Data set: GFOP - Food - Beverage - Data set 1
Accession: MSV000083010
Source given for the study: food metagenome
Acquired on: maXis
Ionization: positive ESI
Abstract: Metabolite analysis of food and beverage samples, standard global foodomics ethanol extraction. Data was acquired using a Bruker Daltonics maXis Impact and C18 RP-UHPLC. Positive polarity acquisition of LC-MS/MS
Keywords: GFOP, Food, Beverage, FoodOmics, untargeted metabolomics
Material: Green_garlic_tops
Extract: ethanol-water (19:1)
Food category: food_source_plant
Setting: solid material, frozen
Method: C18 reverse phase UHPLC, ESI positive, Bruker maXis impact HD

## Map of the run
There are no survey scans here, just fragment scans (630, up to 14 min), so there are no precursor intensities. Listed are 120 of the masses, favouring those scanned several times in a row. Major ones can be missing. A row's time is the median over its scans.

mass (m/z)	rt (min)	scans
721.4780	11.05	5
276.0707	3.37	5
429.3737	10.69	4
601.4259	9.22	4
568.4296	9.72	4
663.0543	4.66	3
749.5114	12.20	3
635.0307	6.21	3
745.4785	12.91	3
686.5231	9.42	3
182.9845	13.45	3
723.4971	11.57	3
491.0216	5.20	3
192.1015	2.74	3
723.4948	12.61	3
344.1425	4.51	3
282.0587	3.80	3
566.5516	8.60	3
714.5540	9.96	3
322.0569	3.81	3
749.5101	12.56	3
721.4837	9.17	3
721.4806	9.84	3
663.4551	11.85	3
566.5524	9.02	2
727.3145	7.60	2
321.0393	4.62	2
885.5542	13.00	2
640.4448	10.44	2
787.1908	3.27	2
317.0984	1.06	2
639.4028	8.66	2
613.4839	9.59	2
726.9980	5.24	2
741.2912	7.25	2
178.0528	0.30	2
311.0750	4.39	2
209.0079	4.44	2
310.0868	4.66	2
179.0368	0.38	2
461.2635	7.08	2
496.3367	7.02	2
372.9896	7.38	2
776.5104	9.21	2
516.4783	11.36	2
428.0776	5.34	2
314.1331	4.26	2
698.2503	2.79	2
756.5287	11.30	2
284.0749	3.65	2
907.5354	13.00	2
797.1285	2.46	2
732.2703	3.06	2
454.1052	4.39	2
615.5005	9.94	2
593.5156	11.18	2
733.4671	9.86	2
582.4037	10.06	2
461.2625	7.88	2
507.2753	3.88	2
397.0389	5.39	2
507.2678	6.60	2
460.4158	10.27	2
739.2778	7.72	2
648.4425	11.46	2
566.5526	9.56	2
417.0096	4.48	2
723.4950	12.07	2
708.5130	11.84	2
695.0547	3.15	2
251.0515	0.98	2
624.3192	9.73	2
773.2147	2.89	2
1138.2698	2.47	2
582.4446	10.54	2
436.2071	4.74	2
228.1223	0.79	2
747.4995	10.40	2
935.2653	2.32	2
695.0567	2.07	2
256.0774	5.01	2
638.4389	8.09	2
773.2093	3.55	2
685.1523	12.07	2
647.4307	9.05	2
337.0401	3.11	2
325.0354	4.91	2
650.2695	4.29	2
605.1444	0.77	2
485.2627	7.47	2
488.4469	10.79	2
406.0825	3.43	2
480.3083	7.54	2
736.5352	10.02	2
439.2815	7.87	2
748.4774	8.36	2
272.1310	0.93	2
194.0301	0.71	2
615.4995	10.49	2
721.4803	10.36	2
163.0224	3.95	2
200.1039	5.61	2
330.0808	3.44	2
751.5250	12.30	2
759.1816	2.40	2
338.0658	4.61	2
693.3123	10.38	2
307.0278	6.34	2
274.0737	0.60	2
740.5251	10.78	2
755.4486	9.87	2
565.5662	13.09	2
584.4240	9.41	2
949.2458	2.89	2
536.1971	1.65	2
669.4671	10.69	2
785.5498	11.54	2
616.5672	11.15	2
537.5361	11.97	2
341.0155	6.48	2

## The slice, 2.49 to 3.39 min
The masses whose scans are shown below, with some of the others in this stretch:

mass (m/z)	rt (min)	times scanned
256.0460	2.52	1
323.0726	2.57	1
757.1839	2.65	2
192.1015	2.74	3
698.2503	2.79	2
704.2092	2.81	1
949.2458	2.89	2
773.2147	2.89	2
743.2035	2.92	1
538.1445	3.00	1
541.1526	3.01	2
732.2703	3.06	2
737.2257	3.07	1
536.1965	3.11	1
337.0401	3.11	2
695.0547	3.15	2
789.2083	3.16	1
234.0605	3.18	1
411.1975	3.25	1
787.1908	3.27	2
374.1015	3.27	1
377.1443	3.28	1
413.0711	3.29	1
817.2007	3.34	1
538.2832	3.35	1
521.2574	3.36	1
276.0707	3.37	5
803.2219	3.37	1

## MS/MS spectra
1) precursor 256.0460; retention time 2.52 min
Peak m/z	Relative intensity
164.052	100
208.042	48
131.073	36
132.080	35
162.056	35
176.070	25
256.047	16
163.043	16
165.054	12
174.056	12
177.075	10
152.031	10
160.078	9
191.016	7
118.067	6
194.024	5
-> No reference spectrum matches. Formula candidates: C11H14NO2S2+, score 0.53. Top candidate: [M+H]+ of C11H13NO2S2. Assuming C11H14NO2S2+: assigned ions: 208.042 C10H10NO2S+, 191.016 C10H7O2S+, 176.070 C10H10NO2+, 164.052 C9H10NS+, 162.056 C9H8NO2+, 132.080 C9H10N+. Precursor loses CH4S to 208.042.

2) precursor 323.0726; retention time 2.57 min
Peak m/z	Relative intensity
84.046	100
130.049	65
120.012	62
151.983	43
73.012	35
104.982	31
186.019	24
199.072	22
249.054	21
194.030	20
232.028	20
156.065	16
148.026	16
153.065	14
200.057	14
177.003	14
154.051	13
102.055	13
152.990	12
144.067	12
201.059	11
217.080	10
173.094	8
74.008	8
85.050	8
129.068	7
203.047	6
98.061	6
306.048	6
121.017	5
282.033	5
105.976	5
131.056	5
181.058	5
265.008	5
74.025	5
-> [M+H]+ of C11H18N2O5S2; best candidate, uncertain: gamma-glutamyl-S-allylmercaptocysteine, C=CCSSCC(NC(=O)CCC(N)C(=O)O)C(=O)O. (p = 0.68). Class: Carboxylic acids and derivatives.
Chance of each structure for C11H18N2O5S2 [M+H]+: gamma-glutamyl-S-allylmercaptocysteine, C=CCSSCC(NC(=O)CCC(N)C(=O)O)C(=O)O: 68%; none of these: 32%
Assigned peaks: m/z 74.025 C2H4NO2+; m/z 84.046 C4H6NO+; m/z 98.061 C5H8NO+; m/z 102.055 C4H8NO2+; m/z 120.012 C3H6NO2S+; m/z 129.068 C10H9+; m/z 130.049 C5H8NO3+; m/z 144.067 C6H10NO3+; m/z 148.026 C5H10NS2+; m/z 151.983 C3H6NO2S2+; m/z 153.065 C7H9N2O2+; m/z 156.065 C7H10NO3+; m/z 173.094 C7H13N2O3+; m/z 177.003 C6H9O2S2+; m/z 186.019 C7H8NO3S+; m/z 194.030 C6H12NO2S2+; m/z 199.072 C8H11N2O4+; m/z 201.059 C9H13O3S+; m/z 203.047 C7H11N2O3S+; m/z 249.054 C8H13N2O5S+; m/z 306.048 C11H16NO5S2+

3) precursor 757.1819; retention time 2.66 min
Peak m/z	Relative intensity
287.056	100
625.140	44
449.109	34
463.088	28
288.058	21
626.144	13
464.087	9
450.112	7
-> Ion C32H37O21+, likely [M+H]+ of C32H36O21; structure open. (p = 0.77). Class: Flavonoids.
Assigned peaks: m/z 287.056 C15H11O6+; m/z 625.140 C27H29O17+

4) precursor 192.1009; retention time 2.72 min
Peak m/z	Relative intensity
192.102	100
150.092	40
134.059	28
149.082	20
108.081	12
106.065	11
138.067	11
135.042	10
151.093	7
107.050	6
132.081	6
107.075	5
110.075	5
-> The ion is C11H14NO2+. (p = 1.00). Class: Pyridines and derivatives.
Assigned peaks: m/z 106.065 C7H8N+; m/z 107.050 C7H7O+; m/z 108.081 C7H10N+; m/z 132.081 C9H10N+; m/z 134.059 C8H8NO+; m/z 150.092 C9H12NO+; m/z 192.102 C11H14NO2+ precursor

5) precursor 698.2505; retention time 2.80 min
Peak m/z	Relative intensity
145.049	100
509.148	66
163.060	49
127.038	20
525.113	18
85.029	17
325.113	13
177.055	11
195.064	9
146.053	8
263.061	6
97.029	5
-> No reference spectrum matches. Formula candidates: C28H44NO19+, score 0.41. Low-mass fragments fit 85.029 C4H5O2+.

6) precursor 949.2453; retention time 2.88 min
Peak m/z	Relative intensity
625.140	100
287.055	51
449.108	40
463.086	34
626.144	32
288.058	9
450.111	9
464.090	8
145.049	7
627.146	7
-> Ion C39H49O27+, likely [M+H]+ of C39H48O27; structure open. (p = 0.95). Class: Flavonoids.
Assigned peaks: m/z 145.049 C6H9O4+; m/z 287.055 C15H11O6+; m/z 625.140 C27H29O17+

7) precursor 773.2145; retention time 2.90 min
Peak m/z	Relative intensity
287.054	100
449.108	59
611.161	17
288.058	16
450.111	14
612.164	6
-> The ion is C33H41O21+. (p = 1.00). Class: Flavonoids.
Assigned peaks: m/z 287.054 C15H11O6+; m/z 449.108 C21H21O11+; m/z 611.161 C27H31O16+

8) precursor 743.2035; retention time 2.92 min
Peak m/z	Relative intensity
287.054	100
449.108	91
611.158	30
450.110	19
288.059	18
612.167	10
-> The ion is C32H39O20+. (p = 1.00). Class: Flavonoids.
Assigned peaks: m/z 287.054 C15H11O6+; m/z 611.158 C27H31O16+

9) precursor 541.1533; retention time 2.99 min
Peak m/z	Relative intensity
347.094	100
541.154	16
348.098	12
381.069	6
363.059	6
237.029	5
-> Ion C22H30NaO14+, likely [M+Na]+ of C22H30O14; structure open. (p = 0.96).
Assigned peaks: m/z 381.069 C13H17O13+; m/z 541.154 C22H30NaO14+ precursor

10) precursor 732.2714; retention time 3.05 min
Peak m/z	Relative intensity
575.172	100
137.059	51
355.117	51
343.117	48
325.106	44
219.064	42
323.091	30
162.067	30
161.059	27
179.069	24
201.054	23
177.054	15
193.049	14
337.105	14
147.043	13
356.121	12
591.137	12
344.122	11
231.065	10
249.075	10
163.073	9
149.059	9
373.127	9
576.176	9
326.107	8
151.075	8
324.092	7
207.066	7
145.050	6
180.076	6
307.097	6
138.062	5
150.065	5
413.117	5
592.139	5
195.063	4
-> The ion is C32H46NO18+. (p = 1.00).
Assigned peaks: m/z 137.059 C8H9O2+; m/z 145.050 C6H9O4+; m/z 147.043 C9H7O2+; m/z 149.059 C9H9O2+; m/z 151.075 C9H11O2+; m/z 161.059 C10H9O2+; m/z 177.054 C10H9O3+; m/z 179.069 C10H11O3+; m/z 193.049 C10H9O4+; m/z 195.063 C10H11O4+; m/z 201.054 C12H9O3+; m/z 207.066 C11H11O4+; m/z 219.064 C12H11O4+; m/z 231.065 C13H11O4+; m/z 249.075 C13H13O5+; m/z 307.097 C19H15O4+; m/z 323.091 C19H15O5+; m/z 325.106 C19H17O5+; m/z 337.105 C20H17O5+; m/z 343.117 C19H19O6+; m/z 355.117 C20H19O6+; m/z 373.127 C20H21O7+

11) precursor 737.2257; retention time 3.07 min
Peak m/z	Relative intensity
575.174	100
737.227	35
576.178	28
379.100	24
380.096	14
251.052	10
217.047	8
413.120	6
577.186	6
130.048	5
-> Ion C32H42NaO18+, likely [M+Na]+ of C32H42O18; structure open. (p = 0.77).
Assigned peaks: m/z 413.120 C20H22NaO8+; m/z 737.227 C32H42NaO18+ precursor

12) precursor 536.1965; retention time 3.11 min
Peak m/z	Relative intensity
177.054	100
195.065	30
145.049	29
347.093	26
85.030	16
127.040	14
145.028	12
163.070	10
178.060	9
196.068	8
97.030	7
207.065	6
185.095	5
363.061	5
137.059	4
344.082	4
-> Ion C22H34NO14+, likely [M+NH4]+ of C22H30O14; structure open. (p = 0.95). Class: Organooxygen compounds.
Chance of each structure for C22H30O14 [M+NH4]+: COc1cc(C=CC(=O)O)ccc1OC1OC(COC2OC(CO)C(O)C(O)C2O)C(O)C(O)C1O (in silico): 7%; COc1cc(C=CC(=O)O)ccc1OC1OC(CO)C(OC2OC(CO)C(O)C(O)C2O)C(O)C1O: 4%; COc1cc(C=CC(=O)O)ccc1OC1OC(CO)C(O)C(O)C1OC1OC(CO)C(O)C(O)C1O (in silico): 3%; none of these: 86%
Assigned peaks: m/z 97.030 C5H5O2+; m/z 127.040 C6H7O3+; m/z 137.059 C8H9O2+; m/z 145.028 C9H5O2+; m/z 145.049 C6H9O4+; m/z 177.054 C10H9O3+; m/z 185.095 C13H13O+; m/z 195.065 C10H11O4+; m/z 207.065 C11H11O4+; m/z 344.082 C10H18NO12+; m/z 347.093 C14H19O10+

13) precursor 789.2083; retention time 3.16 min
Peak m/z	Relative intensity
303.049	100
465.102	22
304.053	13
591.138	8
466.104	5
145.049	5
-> The ion is C33H41O22+. (p = 0.99). Class: Flavonoids.
Assigned peaks: m/z 145.049 C6H9O4+; m/z 303.049 C15H11O7+; m/z 465.102 C21H21O12+

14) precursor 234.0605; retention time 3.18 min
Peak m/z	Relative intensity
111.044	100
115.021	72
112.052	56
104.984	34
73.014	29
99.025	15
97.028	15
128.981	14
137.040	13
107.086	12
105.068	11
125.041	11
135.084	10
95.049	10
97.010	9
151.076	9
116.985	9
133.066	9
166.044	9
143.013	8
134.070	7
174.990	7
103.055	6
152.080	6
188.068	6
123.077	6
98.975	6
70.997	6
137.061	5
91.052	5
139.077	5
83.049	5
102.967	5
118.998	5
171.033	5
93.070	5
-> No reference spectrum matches. Formula candidates: C9H16NO2S2+, score 0.36; C12H12NO2S+, score 0.14. Low-mass fragments fit 107.086 C8H11+.

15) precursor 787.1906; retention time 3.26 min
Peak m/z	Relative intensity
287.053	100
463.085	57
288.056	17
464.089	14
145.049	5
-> Ion C33H39O22+, likely [M+H]+ of C33H38O22; structure open. (p = 0.98). Class: Flavonoids.
Chance of each structure for C33H38O22 [M+H]+: Kaempferol 3-sophoroside 7-glucuronide, O=C(O)C1OC(Oc2cc(O)c3c(=O)c(OC4OC(CO)C(O)C(O)C4OC4OC(CO)C(O)C(O)C4O)c(-c4ccc(O)cc4)oc3c2)C(O)C(O)C1O: 22%; none of these: 78%
Assigned peaks: m/z 145.049 C6H9O4+; m/z 287.053 C15H11O6+; m/z 463.085 C21H19O12+

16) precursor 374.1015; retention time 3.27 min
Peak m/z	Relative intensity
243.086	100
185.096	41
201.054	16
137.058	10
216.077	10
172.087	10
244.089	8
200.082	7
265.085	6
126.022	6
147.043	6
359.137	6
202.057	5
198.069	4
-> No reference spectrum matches. Formula candidates: C15H21NO8P+, score 0.18.

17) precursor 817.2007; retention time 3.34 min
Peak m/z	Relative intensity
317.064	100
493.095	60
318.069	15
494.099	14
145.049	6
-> Ion C34H41O23+, likely [M+H]+ of C34H40O23; structure open. (p = 0.97). Class: Flavonoids.
Assigned peaks: m/z 145.049 C6H9O4+; m/z 317.064 C16H13O7+; m/z 493.095 C22H21O13+

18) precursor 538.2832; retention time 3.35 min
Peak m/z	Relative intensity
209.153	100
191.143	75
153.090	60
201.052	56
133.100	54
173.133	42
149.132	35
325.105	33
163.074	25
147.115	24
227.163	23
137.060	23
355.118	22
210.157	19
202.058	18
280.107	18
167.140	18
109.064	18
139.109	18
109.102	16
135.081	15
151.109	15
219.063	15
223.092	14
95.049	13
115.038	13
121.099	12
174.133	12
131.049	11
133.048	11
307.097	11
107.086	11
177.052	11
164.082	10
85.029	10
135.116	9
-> Ion C24H44NO12+, likely [M+NH4]+ of C24H40O12; structure open. (p = 0.97).
Chance of each structure for C24H40O12 [M+NH4]+: CC(C=CC1(O)C(C)CC(=O)CC1(C)C)OC1OC(COC2OCC(O)C(O)C2O)C(O)C(O)C1O: 32%; CC(=O)C=CC1(O)C(C)CC(OC2OC(COC3OCC(O)C(O)C3O)C(O)C(O)C2O)CC1(C)C (in silico): 7%; none of these: 61%
Assigned peaks: m/z 85.029 C4H5O2+; m/z 95.049 C6H7O+; m/z 107.086 C8H11+; m/z 109.064 C7H9O+; m/z 109.102 C8H13+; m/z 115.038 C5H7O3+; m/z 121.099 C9H13+; m/z 131.049 C9H7O+; m/z 133.048 C5H9O4+; m/z 133.100 C10H13+; m/z 135.081 C9H11O+; m/z 135.116 C10H15+; m/z 137.060 C8H9O2+; m/z 147.115 C11H15+; m/z 149.132 C11H17+; m/z 153.090 C9H13O2+; m/z 163.074 C10H11O2+; m/z 173.133 C13H17+; m/z 191.143 C13H19O+; m/z 201.052 C12H9O3+; m/z 209.153 C13H21O2+; m/z 219.063 C12H11O4+; m/z 227.163 C13H23O3+; m/z 355.118 C13H23O11+

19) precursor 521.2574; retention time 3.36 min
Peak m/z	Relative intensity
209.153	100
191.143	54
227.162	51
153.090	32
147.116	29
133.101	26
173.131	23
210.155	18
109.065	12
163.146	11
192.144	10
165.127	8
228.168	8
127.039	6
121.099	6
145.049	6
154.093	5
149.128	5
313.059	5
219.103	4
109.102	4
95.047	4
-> Appears at about the same time as scan 18, and the two masses fit one molecule, C24H40O12, as [M+NH4]+ there and [M+H]+ here. So this ion is probably C24H41O12+.
Assigned peaks: m/z 95.047 C6H7O+; m/z 109.065 C7H9O+; m/z 109.102 C8H13+; m/z 127.039 C6H7O3+; m/z 133.101 C10H13+; m/z 145.049 C6H9O4+; m/z 147.116 C11H15+; m/z 153.090 C9H13O2+; m/z 163.146 C12H19+; m/z 165.127 C11H17O+; m/z 173.131 C13H17+; m/z 191.143 C13H19O+; m/z 209.153 C13H21O2+; m/z 219.103 C13H15O3+; m/z 227.162 C13H23O3+

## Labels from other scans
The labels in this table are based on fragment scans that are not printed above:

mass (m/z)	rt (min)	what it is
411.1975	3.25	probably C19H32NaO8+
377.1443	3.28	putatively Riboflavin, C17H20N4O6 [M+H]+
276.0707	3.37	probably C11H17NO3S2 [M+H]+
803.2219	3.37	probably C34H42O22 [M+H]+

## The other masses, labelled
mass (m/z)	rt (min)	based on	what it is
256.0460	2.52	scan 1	no label
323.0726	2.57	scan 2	tentatively gamma-glutamyl-S-allylmercaptocysteine, C11H18N2O5S2 [M+H]+
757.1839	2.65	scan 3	probably C32H36O21 [M+H]+
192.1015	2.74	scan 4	C11H14NO2+
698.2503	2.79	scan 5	no label
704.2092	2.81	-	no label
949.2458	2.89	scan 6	probably C39H48O27 [M+H]+
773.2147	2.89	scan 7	C33H41O21+
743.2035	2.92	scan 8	C32H39O20+
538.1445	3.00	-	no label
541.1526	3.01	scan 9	probably C22H30O14 [M+Na]+
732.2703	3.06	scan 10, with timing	probably [M+NH4]+ of the molecule that gives 737.2257 (C32H42O18)
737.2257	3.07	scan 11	probably C32H42O18 [M+Na]+
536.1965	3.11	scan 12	probably C22H30O14 [M+NH4]+
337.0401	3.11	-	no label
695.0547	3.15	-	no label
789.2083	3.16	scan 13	C33H41O22+
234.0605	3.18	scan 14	no label
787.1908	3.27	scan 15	probably C33H38O22 [M+H]+
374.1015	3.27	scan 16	no label
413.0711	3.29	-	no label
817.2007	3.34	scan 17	probably C34H40O23 [M+H]+
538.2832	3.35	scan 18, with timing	probably [M+NH4]+ of the molecule that gives 521.2574 (C24H40O12)
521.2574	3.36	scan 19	probably C24H40O12 [M+H]+

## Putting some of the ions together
- At 3.07 min, 2 masses probably come from one molecule, C32H42O18: 737.2257 [M+Na]+ and 732.2703 [M+NH4]+.
- At 3.36 min, 2 masses probably come from one molecule, C24H40O12: 521.2574 [M+H]+ and 538.2832 [M+NH4]+.